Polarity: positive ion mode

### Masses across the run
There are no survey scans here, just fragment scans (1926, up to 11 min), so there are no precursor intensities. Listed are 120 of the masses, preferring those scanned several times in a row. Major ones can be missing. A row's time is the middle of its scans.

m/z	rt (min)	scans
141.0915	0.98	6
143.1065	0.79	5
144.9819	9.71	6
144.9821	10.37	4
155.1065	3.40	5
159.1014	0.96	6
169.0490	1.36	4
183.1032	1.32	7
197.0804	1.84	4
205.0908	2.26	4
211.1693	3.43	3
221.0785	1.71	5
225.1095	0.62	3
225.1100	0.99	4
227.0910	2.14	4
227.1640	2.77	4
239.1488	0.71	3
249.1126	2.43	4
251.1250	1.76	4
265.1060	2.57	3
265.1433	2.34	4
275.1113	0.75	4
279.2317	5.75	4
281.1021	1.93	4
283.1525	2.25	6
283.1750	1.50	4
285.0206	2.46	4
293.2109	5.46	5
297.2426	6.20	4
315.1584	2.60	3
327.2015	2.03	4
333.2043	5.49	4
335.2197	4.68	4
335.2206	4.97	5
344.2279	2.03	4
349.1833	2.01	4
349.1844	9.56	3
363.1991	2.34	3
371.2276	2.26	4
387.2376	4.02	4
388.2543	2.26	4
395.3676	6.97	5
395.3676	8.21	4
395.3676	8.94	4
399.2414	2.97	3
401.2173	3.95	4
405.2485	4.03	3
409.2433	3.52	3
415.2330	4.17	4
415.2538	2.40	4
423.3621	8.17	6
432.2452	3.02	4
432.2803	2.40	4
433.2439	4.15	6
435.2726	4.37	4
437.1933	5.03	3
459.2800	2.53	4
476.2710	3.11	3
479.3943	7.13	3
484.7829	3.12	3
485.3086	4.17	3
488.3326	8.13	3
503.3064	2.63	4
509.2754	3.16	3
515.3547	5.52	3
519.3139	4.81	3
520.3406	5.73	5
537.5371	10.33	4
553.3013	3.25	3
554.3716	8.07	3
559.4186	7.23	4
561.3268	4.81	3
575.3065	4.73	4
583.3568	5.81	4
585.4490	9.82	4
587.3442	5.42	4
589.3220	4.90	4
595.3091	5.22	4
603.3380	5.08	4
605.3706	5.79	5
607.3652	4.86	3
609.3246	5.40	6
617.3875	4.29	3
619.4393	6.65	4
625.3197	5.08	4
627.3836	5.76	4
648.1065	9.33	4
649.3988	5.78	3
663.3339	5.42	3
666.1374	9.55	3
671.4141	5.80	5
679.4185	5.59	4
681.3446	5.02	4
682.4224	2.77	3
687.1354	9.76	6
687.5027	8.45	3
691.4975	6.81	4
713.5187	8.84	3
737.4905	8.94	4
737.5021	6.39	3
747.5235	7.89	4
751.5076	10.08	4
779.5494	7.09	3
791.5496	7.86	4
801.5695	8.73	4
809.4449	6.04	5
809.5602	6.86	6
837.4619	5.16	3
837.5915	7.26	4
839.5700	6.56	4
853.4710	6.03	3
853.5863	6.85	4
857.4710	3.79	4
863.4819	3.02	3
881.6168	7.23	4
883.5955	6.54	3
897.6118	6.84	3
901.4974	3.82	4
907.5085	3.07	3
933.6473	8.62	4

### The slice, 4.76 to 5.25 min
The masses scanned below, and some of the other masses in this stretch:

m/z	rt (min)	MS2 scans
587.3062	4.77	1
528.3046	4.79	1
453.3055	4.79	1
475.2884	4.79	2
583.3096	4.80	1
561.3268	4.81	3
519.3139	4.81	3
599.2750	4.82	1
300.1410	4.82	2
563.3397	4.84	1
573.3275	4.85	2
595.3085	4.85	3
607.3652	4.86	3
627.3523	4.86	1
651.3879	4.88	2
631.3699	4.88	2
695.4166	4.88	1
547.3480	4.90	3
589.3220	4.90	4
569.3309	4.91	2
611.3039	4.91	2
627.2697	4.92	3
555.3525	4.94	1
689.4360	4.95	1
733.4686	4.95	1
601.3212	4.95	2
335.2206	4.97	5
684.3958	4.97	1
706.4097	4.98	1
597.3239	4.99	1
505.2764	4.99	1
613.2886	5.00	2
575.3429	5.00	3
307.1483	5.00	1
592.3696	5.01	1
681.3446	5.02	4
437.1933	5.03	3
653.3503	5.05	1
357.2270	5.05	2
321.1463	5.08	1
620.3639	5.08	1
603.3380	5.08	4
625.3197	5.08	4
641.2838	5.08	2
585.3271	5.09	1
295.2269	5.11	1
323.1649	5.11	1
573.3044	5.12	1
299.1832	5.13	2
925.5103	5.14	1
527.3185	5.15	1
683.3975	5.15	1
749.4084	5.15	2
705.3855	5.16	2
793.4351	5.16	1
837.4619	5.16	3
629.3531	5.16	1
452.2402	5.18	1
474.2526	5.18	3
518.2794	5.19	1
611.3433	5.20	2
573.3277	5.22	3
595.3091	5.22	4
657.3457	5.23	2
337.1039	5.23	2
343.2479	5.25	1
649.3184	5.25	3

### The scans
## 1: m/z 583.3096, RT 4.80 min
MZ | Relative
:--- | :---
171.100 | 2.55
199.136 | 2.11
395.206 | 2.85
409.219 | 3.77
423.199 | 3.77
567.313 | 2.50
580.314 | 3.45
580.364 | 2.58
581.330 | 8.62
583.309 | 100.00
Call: Composition C28H48NaO11+; not identified further. This ion alone may not settle the call.

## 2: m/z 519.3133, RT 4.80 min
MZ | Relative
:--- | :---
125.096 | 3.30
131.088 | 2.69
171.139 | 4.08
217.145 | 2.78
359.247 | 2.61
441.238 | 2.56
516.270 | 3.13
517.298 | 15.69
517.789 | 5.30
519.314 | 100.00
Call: Best ion formula, uncertain: C24H48NaO10+. This ion alone may not settle the call.

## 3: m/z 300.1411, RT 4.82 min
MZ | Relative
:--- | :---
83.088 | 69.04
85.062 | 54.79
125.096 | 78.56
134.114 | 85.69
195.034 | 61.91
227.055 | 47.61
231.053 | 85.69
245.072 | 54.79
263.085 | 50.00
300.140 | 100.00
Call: Fragments with one fitting formula: 125.096 C8H13O+. No formula scored well. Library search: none.

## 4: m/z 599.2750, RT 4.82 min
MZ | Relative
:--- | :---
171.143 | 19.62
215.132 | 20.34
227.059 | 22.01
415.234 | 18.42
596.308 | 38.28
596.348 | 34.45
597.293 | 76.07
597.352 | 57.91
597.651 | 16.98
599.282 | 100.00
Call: No formula scored well. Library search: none.

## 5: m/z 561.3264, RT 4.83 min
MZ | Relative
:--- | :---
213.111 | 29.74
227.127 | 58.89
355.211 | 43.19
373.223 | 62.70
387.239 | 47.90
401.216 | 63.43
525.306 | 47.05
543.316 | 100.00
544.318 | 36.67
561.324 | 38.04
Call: Best ion formula, uncertain: C28H49O11+.
Peak assignments:
- 213.111: C11H17O4+
- 227.127: C12H19O4+
- 355.211: C19H31O6+
- 373.223: C19H33O7+ (loss of C9H16O4)
- 401.216: C20H33O8+ (loss of C8H16O3)
- 525.306: C28H45O9+ (loss of 2 H2O)
- 543.316: C28H47O10+ (loss of H2O)
- 561.324: C28H49O11+ precursor

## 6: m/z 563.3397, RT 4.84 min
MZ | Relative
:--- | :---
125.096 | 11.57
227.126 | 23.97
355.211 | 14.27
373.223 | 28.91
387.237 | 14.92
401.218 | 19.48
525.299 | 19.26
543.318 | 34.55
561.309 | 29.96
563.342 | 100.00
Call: Composition C26H52NaO11+; not identified further. This ion alone may not settle the call.

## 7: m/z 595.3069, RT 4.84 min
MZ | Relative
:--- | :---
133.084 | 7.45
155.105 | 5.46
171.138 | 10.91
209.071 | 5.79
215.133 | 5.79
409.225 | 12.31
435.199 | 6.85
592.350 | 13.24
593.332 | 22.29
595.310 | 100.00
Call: Best ion formula, uncertain: C29H48NaO11+. This ion alone may not settle the call.

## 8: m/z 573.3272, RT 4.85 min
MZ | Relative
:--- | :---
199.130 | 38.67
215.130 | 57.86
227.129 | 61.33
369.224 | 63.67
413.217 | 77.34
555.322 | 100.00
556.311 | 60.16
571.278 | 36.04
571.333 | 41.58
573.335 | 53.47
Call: No formula scored well. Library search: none.

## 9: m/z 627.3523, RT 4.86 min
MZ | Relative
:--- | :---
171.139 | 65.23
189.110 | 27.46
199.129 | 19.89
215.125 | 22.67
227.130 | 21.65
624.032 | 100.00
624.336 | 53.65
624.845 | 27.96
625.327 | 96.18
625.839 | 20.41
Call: Fragments with one fitting formula: 171.139 C10H19O2+. No formula scored well. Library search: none.

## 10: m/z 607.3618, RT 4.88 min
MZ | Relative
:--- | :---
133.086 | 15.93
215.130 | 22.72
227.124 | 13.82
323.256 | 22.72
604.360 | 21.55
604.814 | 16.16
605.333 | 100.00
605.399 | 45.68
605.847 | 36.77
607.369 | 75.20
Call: Fragments with one fitting formula: 133.086 C6H13O3+. No formula scored well. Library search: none.

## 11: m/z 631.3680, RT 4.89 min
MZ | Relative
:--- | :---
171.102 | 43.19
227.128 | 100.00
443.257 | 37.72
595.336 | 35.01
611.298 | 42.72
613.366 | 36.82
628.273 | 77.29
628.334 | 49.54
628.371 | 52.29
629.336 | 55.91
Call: Best ion formula, uncertain: C32H55O12+. This scan alone may not settle the call. Some main peaks are unassigned, so the spectrum may be mixed.

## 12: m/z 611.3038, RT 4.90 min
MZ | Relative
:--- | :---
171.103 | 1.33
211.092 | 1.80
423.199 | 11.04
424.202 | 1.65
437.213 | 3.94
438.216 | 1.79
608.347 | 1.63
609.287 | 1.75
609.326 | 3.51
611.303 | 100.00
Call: Best ion formula, uncertain: C29H48NaO12+.
Peak assignments:
- 423.199: C20H32NaO8+ (loss of C9H16O4)
- 437.213: C21H34NaO8+ (loss of C8H14O4)
- 611.303: C29H48NaO12+ precursor

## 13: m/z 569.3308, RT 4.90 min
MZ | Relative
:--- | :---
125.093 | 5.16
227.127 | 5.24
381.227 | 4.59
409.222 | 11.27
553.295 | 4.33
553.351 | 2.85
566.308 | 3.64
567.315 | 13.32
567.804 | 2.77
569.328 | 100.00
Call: Best ion formula, uncertain: C30H49O10+. This scan alone may not settle the call.

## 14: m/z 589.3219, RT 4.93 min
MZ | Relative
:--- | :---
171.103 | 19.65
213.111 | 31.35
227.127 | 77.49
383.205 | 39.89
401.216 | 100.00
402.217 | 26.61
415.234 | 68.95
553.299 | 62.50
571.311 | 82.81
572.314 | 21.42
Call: Best ion formula, uncertain: C29H49O12+.
Peak assignments:
- 213.111: C11H17O4+
- 227.127: C12H19O4+
- 383.205: C20H31O7+
- 401.216: C20H33O8+ (loss of C9H16O4)
- 553.299: C29H45O10+ (loss of 2 H2O)
- 571.311: C29H47O11+ (loss of H2O)

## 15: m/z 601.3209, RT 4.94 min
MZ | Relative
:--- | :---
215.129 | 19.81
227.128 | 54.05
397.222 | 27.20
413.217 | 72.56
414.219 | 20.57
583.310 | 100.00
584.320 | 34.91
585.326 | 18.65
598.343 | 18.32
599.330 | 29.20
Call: Best ion formula, uncertain: C30H49O12+. This scan alone may not settle the call.
Peak assignments:
- 227.128: C12H19O4+
- 397.222: C21H33O7+
- 413.217: C21H33O8+ (loss of C9H16O4)
- 583.310: C30H47O11+ (loss of H2O)
- 584.320: C30H48O11+•

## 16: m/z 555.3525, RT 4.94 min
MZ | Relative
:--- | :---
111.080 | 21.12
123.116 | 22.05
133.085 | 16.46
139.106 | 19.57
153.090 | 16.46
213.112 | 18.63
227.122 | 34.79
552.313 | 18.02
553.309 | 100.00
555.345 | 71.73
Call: Fragments with one fitting formula: 123.116 C9H15+. No formula scored well. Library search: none.

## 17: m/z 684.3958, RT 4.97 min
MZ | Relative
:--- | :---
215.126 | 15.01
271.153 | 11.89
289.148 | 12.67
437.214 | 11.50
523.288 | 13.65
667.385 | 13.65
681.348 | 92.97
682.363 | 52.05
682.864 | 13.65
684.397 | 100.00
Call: No formula scored well. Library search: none.

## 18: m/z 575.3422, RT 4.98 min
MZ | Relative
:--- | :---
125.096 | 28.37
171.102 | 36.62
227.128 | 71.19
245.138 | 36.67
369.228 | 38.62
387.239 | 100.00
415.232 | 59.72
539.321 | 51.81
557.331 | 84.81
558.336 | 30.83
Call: Best ion formula, uncertain: C29H51O11+.
Peak assignments:
- 125.096: C8H13O+
- 171.102: C9H15O3+
- 227.128: C12H19O4+
- 245.138: C12H21O5+
- 369.228: C20H33O6+
- 387.239: C20H35O7+ (loss of C9H16O4)
- 415.232: C21H35O8+ (loss of C8H16O3)
- 539.321: C29H47O9+ (loss of 2 H2O)
- 557.331: C29H49O10+ (loss of H2O)

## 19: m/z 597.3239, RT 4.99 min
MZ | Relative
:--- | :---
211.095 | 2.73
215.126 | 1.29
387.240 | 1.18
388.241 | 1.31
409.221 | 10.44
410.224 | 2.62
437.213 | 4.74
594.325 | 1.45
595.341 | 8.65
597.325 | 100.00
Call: Best ion formula, uncertain: C29H50NaO11+.
Peak assignments:
- 215.126: C9H20NaO4+
- 437.213: C21H34NaO8+ (loss of C8H16O3)
- 597.325: C29H50NaO11+ precursor

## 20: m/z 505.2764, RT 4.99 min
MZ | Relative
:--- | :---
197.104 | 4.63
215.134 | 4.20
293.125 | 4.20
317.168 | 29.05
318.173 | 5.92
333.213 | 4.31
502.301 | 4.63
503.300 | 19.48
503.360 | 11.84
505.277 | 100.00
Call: Best ion formula, uncertain: C26H42NaO8+. This scan alone may not settle the call.

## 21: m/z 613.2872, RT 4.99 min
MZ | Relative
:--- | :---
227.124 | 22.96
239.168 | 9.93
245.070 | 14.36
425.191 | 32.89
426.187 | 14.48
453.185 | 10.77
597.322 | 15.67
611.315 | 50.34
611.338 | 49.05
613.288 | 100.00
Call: No formula scored well. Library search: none.

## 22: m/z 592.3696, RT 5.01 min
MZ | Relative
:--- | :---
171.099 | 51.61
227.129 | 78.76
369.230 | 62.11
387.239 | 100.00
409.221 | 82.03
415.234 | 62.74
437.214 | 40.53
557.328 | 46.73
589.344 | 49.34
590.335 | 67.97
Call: Composition C29H54NO11+; not identified further. This scan alone may not settle the call.

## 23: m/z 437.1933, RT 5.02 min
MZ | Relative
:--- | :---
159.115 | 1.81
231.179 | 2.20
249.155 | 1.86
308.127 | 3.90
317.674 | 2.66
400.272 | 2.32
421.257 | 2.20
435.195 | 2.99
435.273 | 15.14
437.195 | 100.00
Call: Best ion formula, uncertain: C24H30NaO6+. This scan alone may not settle the call.

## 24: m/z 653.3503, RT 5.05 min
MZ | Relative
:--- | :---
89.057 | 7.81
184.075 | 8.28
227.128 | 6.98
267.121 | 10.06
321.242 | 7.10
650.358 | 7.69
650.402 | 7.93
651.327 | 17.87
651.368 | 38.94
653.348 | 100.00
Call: No formula scored well. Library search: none.

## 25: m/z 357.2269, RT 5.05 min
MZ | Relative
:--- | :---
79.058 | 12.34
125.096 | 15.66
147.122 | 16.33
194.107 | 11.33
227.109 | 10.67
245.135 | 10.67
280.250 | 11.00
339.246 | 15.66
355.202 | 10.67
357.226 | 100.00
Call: Best ion formula, uncertain: C19H33O6+. This scan alone may not settle the call.

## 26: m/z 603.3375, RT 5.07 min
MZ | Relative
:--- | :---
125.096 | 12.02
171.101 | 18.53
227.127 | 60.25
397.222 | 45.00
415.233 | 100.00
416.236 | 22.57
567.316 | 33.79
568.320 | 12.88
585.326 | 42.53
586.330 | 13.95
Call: Best ion formula, uncertain: C30H51O12+.
Peak assignments:
- 125.096: C8H13O+
- 171.101: C9H15O3+
- 227.127: C12H19O4+
- 397.222: C21H33O7+
- 415.233: C21H35O8+ (loss of C9H16O4)
- 567.316: C30H47O10+ (loss of 2 H2O)
- 585.326: C30H49O11+ (loss of H2O)

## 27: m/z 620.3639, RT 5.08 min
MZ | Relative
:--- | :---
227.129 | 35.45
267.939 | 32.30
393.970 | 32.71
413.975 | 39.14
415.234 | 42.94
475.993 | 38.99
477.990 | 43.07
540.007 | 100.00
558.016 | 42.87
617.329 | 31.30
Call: Composition C30H54NO12+; not identified further. This scan alone may not settle the call. Some main peaks are unassigned, so the spectrum may be mixed.

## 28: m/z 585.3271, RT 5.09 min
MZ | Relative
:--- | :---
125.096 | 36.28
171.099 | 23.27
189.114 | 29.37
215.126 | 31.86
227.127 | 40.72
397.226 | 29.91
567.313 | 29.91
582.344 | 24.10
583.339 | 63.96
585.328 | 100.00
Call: Composition C30H49O11+; not identified further. This ion alone may not settle the call.

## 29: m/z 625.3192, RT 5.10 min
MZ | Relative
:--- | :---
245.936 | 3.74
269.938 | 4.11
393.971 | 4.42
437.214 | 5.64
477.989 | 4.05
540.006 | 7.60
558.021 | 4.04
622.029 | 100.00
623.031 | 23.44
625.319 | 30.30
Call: Best ion formula, uncertain: C30H50NaO12+. This ion alone may not settle the call. Some main peaks are unassigned, so the spectrum may be mixed.

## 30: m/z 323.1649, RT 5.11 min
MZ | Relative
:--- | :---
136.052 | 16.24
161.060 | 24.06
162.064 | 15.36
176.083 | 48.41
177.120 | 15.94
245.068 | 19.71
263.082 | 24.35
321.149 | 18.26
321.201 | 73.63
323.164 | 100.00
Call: Best ion formula, uncertain: C21H23O3+. This scan alone may not settle the call.

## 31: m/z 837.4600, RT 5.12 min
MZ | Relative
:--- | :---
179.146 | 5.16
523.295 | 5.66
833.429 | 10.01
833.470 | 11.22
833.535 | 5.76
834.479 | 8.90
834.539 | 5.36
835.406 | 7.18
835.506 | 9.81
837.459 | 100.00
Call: Best ion formula, uncertain: C42H70NaO15+.

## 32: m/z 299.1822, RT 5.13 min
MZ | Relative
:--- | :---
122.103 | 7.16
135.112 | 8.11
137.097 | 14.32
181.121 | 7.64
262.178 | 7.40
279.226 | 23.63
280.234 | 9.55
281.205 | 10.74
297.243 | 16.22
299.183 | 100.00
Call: Fragments with one fitting formula: 135.112 C5H15N2O2+. No formula scored well. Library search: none.

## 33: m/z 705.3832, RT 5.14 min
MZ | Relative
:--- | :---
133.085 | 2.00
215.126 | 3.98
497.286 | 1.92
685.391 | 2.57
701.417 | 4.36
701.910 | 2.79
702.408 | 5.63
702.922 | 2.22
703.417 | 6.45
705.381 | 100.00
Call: Best ion formula, uncertain: C36H58NaO12+. This scan alone may not settle the call.

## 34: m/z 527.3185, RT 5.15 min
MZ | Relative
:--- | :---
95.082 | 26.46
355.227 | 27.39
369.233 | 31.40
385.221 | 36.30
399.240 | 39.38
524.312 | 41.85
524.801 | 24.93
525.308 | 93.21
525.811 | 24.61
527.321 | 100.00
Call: Best ion formula, uncertain: C28H47O9+. This scan alone may not settle the call.

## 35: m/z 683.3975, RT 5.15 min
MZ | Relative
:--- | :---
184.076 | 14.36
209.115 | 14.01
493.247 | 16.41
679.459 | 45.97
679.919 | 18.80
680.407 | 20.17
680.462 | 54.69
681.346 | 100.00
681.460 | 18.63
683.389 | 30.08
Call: Best ion formula, uncertain: C36H59O12+. This ion alone may not settle the call. Some main peaks are unassigned, so the spectrum may be mixed.

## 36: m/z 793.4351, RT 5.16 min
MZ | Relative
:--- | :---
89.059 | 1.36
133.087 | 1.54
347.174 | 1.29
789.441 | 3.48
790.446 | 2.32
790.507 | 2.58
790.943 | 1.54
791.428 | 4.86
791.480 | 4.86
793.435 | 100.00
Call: Fragments with one fitting formula: 89.059 C4H9O2+. No formula scored well. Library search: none.

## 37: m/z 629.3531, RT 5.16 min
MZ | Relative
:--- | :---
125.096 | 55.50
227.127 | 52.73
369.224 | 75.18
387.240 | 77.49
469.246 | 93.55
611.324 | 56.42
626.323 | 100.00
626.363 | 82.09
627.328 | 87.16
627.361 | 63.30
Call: Fragments with one fitting formula: 125.096 C8H13O+. No formula scored well. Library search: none.

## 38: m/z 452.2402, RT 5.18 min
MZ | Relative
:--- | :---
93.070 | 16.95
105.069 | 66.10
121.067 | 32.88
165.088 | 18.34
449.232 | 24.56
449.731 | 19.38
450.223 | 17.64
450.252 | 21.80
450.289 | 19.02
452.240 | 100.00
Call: Fragments with one fitting formula: 105.069 C8H9+, 93.070 C7H9+. No formula scored well. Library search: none.

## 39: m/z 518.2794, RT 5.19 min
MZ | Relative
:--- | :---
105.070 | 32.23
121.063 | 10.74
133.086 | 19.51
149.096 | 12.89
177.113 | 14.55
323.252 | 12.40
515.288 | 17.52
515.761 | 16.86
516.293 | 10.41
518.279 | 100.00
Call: Fragments with one fitting formula: 149.096 C10H13O+, 133.086 C6H13O3+, 105.070 C8H9+. No formula scored well. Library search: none.

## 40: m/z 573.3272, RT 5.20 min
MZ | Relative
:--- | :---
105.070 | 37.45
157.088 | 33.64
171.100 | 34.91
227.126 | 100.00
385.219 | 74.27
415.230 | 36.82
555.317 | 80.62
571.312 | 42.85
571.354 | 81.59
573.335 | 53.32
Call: Neutral losses: H2O to 555.317. Fragments with one fitting formula: 105.070 C8H9+. No formula scored well. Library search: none.

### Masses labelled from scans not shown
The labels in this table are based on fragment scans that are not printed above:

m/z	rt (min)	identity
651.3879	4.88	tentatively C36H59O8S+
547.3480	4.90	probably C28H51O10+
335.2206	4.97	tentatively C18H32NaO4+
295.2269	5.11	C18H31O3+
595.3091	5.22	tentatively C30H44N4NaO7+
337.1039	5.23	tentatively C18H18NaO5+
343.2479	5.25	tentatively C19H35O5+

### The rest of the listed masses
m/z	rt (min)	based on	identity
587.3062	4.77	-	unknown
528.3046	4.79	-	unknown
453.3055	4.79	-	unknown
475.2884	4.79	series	likely a PEG-type polymer or detergent, in a series with steps of C2H4O
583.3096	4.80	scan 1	probably C28H48NaO11+
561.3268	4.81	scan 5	tentatively C28H49O11+
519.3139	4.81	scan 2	tentatively C24H48NaO10+, in a PEG-type series, so probably a contaminant
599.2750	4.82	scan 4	unknown
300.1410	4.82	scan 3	unknown
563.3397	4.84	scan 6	probably C26H52NaO11+, in a PEG-type series, so probably a contaminant
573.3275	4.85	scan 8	unknown
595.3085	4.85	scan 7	tentatively C29H48NaO11+
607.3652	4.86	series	likely a PEG-type polymer or detergent, in a series with steps of C2H4O
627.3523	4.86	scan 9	unknown
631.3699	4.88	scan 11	tentatively C32H55O12+ (the spectrum may be mixed)
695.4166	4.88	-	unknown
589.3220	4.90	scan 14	tentatively C29H49O12+
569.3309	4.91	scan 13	tentatively C30H49O10+, in a PEG-type series, so probably a contaminant
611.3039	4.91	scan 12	tentatively C29H48NaO12+
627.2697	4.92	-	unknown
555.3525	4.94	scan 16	unknown
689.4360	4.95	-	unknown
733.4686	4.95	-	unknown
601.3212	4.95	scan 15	tentatively C30H49O12+
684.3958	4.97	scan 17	unknown
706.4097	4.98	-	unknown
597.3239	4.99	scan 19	tentatively C29H50NaO11+
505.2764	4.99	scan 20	tentatively C26H42NaO8+
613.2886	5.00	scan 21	unknown
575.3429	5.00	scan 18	tentatively C29H51O11+
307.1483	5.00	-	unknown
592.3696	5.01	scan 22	probably C29H54NO11+
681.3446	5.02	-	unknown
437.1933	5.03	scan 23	tentatively C24H30NaO6+
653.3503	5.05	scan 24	unknown
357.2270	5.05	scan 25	tentatively C19H33O6+
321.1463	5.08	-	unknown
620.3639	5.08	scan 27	probably C30H54NO12+ (the spectrum may be mixed)
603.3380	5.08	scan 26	tentatively C30H51O12+
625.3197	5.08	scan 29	tentatively C30H50NaO12+ (the spectrum may be mixed)
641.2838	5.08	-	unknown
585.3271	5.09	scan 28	probably C30H49O11+
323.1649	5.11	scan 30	tentatively C21H23O3+
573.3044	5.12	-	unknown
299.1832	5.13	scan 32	unknown
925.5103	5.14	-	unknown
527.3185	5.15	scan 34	tentatively C28H47O9+
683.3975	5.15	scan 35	tentatively C36H59O12+ (the spectrum may be mixed)
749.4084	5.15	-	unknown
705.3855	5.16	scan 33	tentatively C36H58NaO12+
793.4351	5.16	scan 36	unknown
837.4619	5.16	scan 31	tentatively C42H70NaO15+
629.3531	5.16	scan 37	unknown
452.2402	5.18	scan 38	unknown
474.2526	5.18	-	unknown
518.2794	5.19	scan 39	unknown
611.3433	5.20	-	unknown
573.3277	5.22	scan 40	unknown
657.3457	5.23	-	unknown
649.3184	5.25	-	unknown